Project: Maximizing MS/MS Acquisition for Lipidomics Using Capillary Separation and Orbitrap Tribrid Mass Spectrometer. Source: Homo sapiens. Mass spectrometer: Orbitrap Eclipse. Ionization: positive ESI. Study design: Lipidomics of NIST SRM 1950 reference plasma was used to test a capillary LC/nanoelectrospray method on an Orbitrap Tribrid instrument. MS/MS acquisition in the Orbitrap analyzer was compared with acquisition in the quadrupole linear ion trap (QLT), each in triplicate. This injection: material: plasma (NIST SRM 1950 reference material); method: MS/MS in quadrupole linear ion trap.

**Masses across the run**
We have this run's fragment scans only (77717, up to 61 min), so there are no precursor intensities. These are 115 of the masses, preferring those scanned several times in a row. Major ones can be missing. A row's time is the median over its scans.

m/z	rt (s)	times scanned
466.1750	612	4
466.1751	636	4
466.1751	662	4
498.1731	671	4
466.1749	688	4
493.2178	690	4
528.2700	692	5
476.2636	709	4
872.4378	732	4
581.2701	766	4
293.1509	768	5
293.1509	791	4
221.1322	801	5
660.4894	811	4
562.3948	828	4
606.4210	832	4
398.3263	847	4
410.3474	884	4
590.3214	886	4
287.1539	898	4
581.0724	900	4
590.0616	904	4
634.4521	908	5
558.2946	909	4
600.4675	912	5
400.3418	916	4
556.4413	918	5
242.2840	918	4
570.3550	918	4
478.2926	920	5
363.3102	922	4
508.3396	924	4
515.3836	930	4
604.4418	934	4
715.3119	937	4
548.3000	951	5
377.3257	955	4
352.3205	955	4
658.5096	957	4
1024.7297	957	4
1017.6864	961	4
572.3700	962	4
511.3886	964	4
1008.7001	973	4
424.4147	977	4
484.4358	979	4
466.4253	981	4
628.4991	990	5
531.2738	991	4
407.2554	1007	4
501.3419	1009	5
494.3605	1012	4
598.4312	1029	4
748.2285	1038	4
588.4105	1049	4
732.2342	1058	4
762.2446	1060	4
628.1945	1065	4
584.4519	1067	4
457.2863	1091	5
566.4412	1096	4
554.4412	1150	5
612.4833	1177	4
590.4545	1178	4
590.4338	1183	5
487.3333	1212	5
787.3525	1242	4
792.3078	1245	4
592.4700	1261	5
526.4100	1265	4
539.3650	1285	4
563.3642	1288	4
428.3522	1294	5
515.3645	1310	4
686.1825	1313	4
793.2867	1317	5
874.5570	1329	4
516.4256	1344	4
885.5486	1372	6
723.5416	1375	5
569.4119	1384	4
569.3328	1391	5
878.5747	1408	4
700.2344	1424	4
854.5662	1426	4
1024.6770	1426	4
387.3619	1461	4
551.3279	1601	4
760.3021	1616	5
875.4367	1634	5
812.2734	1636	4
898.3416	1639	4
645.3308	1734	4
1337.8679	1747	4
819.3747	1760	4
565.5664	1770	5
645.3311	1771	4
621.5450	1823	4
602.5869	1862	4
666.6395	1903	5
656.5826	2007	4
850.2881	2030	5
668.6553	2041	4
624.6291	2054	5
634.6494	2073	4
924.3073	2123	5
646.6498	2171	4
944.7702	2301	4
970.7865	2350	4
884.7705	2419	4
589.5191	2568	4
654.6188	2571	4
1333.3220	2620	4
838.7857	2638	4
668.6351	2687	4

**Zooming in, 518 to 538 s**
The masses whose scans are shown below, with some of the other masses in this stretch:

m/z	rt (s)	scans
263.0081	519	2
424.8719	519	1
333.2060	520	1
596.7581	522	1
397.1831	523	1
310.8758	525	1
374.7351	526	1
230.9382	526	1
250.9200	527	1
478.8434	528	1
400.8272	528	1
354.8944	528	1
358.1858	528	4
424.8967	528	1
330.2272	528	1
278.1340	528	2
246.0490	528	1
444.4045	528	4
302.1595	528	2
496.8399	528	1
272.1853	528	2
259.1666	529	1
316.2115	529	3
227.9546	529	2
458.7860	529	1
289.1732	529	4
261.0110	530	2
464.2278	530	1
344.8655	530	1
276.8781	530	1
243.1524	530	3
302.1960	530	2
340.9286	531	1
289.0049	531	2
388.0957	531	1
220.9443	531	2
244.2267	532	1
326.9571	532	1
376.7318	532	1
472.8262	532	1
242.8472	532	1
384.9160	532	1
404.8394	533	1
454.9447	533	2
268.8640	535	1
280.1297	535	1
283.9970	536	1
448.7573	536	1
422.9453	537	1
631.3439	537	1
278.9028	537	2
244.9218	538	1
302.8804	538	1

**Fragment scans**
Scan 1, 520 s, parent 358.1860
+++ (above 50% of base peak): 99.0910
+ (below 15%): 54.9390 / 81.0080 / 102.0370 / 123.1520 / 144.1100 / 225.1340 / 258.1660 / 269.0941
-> The ion is C17H28NO7+. This scan alone may not settle the call. Much of the strong signal is not assigned to this ion.

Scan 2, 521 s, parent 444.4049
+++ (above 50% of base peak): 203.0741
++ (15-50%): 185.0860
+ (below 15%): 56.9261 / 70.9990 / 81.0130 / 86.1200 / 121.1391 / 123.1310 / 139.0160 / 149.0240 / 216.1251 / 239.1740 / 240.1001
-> Tentative composition C26H54NO4+.

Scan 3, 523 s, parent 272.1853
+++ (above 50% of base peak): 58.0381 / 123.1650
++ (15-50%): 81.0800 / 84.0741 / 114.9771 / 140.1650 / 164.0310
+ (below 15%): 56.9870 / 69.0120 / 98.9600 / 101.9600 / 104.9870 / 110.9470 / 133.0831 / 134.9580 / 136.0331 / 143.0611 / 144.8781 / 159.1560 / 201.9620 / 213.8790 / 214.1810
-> The ion is C14H26NO4+. This scan alone may not settle the call. Much of the strong signal is not assigned to this ion.

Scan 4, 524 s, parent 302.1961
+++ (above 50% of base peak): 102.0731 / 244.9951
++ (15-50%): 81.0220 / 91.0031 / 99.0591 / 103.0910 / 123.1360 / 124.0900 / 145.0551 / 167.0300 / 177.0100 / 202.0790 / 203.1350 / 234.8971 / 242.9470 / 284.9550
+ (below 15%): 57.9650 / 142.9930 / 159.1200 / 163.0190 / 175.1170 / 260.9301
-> Tentative composition C15H28NO5+. Much of the strong signal is not assigned to this ion.

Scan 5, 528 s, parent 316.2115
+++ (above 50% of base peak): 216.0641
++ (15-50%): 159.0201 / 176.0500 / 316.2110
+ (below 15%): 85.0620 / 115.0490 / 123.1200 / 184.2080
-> The ion is C16H30NO5+. This scan alone may not settle the call. Much of the strong signal is not assigned to this ion.

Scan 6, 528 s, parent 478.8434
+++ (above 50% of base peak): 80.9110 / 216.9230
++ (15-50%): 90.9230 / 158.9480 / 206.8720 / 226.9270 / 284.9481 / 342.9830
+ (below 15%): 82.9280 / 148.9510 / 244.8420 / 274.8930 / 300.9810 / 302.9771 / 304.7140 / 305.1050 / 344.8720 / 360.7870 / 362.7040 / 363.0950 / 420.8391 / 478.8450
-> Reads as inorganic or metal-containing ion. Estimated probability 0.65.

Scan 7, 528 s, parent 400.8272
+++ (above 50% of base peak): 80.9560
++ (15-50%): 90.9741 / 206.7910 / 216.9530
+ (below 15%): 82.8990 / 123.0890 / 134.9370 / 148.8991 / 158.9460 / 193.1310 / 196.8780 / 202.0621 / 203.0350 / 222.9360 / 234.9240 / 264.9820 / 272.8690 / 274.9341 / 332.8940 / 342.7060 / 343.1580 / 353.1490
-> Reads as inorganic or metal-containing ion. Estimated probability 0.65.

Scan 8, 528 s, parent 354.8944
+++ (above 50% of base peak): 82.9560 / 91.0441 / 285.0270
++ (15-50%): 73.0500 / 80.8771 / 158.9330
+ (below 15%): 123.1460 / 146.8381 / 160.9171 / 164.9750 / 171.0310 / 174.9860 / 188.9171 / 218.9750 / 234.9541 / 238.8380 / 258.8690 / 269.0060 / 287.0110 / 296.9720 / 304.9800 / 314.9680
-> Reads as inorganic or metal-containing ion. This scan alone may not settle the call. Estimated probability 0.78.

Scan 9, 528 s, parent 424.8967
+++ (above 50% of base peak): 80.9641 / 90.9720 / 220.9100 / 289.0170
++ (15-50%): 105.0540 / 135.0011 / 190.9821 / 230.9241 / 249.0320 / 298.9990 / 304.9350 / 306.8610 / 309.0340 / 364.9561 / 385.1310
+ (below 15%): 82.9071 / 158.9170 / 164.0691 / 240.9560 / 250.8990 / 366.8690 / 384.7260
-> Reads as inorganic or metal-containing ion. This scan alone may not settle the call. Estimated probability 0.78.

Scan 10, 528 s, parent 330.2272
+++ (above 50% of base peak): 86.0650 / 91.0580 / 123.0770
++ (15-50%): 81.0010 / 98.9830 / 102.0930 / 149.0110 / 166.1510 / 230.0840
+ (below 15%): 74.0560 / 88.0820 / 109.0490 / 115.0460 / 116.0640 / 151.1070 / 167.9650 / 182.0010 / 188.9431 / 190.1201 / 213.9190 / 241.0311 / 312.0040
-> Tentative composition C17H32NO5+. Much of the strong signal is not assigned to this ion.

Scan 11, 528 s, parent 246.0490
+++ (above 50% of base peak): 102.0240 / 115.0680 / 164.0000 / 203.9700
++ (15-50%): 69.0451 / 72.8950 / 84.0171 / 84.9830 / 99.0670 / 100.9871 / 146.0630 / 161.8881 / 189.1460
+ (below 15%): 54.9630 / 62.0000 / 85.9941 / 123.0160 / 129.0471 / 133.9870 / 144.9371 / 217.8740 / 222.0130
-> Unknown.

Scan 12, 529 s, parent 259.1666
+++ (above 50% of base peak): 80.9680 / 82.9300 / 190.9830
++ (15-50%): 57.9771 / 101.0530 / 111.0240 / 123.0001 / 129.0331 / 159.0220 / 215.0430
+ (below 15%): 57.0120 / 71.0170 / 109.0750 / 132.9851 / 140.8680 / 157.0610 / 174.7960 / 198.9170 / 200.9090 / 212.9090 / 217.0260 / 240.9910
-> No annotation.

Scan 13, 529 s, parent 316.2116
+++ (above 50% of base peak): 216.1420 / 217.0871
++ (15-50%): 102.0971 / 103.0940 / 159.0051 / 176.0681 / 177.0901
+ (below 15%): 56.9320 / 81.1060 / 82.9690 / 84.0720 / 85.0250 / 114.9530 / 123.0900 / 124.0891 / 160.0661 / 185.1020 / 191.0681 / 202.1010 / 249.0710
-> The ion is C16H30NO5+. This scan alone may not settle the call. Much of the strong signal is not assigned to this ion.

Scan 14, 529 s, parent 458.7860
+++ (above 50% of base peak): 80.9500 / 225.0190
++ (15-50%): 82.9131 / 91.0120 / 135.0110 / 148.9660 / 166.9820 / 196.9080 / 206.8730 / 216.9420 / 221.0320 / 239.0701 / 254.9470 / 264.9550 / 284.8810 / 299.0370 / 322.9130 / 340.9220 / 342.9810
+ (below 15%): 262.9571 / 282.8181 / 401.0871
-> Reads as inorganic or metal-containing ion. Estimated probability 0.65.

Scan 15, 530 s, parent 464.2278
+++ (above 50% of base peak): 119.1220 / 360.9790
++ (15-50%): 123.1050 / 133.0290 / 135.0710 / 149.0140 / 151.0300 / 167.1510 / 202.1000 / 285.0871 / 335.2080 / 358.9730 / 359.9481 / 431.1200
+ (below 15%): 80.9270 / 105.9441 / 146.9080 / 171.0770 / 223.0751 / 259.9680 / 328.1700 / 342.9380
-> Tentative composition C24H34NO8+. This ion alone may not settle the call. Much of the strong signal is not assigned to this ion.

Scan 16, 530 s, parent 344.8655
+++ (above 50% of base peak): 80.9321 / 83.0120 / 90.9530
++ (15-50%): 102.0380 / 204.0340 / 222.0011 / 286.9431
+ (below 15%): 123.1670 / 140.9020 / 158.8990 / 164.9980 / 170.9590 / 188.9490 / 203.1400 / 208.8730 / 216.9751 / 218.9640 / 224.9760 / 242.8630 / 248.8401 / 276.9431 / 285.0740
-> Reads as inorganic or metal-containing ion. Estimated probability 0.65.

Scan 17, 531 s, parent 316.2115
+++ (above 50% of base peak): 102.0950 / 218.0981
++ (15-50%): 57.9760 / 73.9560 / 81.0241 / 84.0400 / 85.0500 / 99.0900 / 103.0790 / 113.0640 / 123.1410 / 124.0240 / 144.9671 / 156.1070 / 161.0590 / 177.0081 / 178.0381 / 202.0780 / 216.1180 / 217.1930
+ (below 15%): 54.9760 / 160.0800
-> The ion is C16H30NO5+. This scan alone may not settle the call. Much of the strong signal is not assigned to this ion.

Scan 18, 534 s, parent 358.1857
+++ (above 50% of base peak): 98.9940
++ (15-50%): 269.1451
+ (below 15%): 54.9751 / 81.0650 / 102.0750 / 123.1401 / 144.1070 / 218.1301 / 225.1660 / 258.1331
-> Tentative composition C17H28NO7+. This scan alone may not settle the call. Estimated probability 0.77.
Annotated peaks:
- 258.1331: C12H20NO5+

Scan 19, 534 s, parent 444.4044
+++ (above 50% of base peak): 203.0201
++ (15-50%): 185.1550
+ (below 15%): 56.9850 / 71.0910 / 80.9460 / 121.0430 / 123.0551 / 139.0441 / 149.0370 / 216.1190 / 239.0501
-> Tentative composition C26H54NO4+.

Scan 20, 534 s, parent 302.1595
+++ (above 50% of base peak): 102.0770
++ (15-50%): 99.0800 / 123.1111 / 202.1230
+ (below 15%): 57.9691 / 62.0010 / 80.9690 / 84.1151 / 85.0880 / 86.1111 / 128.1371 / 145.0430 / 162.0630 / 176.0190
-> Mass differences fit C8H13NO5 to 99.0800.

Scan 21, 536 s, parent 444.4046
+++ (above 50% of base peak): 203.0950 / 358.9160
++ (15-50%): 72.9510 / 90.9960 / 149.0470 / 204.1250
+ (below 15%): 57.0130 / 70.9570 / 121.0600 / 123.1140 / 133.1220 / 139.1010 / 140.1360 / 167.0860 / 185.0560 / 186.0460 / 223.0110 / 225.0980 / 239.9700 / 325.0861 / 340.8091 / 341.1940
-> Tentative composition C26H54NO4+. Much of the strong signal is not assigned to this ion.

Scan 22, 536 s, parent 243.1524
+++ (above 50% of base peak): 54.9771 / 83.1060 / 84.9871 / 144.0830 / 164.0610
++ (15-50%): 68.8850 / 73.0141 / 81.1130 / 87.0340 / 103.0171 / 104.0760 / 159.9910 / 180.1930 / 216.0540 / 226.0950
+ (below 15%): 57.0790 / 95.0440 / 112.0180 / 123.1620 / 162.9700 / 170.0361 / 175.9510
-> Tentative composition C12H23N2OS+. This scan alone may not settle the call. Much of the strong signal is not assigned to this ion.

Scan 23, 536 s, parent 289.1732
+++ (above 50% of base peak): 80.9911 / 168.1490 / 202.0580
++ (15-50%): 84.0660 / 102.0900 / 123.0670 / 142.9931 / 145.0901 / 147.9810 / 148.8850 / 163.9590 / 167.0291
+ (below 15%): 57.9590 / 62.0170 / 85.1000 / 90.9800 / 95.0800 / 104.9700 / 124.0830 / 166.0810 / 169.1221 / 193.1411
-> No annotation.

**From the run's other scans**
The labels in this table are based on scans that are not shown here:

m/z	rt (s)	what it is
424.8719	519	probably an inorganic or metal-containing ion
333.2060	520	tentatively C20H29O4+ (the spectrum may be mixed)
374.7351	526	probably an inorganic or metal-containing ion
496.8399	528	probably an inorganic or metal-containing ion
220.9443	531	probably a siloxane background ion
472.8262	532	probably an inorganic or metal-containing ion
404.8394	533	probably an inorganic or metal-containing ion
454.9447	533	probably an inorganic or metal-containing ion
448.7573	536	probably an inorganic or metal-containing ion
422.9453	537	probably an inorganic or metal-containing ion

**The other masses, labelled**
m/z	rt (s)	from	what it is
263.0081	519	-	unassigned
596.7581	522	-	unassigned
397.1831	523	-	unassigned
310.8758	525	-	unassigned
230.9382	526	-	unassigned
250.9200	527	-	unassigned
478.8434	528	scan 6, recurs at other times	probably an inorganic or metal-containing ion (perhaps background, or a peak's tail)
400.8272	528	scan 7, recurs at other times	probably an inorganic or metal-containing ion (perhaps background, or a peak's tail)
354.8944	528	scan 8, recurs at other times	probably an inorganic or metal-containing ion (perhaps background, or a peak's tail)
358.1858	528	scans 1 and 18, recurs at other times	probably C17H28NO7+ (the spectrum may be mixed) (perhaps background, or a peak's tail)
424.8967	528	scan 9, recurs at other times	probably an inorganic or metal-containing ion (perhaps background, or a peak's tail)
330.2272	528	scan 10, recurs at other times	tentatively C17H32NO5+ (the spectrum may be mixed) (perhaps background, or a peak's tail)
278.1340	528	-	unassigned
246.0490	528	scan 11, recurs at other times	unassigned (perhaps background, or a peak's tail)
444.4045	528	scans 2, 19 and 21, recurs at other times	tentatively C26H54NO4+ (perhaps background, or a peak's tail)
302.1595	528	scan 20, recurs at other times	unassigned (perhaps background, or a peak's tail)
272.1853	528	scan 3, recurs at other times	probably C14H26NO4+ (the spectrum may be mixed) (perhaps background, or a peak's tail)
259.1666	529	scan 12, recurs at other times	unassigned (perhaps background, or a peak's tail)
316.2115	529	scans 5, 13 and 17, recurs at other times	probably C16H30NO5+ (the spectrum may be mixed) (perhaps background, or a peak's tail)
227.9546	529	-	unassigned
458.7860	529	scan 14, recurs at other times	probably an inorganic or metal-containing ion (perhaps background, or a peak's tail)
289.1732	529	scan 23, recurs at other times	unassigned (perhaps background, or a peak's tail)
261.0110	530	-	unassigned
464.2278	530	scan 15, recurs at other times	tentatively C24H34NO8+ (the spectrum may be mixed) (perhaps background, or a peak's tail)
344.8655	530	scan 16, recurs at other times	probably an inorganic or metal-containing ion (perhaps background, or a peak's tail)
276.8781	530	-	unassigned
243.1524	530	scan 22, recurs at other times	tentatively C12H23N2OS+ (the spectrum may be mixed) (perhaps background, or a peak's tail)
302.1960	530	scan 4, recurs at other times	tentatively C15H28NO5+ (the spectrum may be mixed) (perhaps background, or a peak's tail)
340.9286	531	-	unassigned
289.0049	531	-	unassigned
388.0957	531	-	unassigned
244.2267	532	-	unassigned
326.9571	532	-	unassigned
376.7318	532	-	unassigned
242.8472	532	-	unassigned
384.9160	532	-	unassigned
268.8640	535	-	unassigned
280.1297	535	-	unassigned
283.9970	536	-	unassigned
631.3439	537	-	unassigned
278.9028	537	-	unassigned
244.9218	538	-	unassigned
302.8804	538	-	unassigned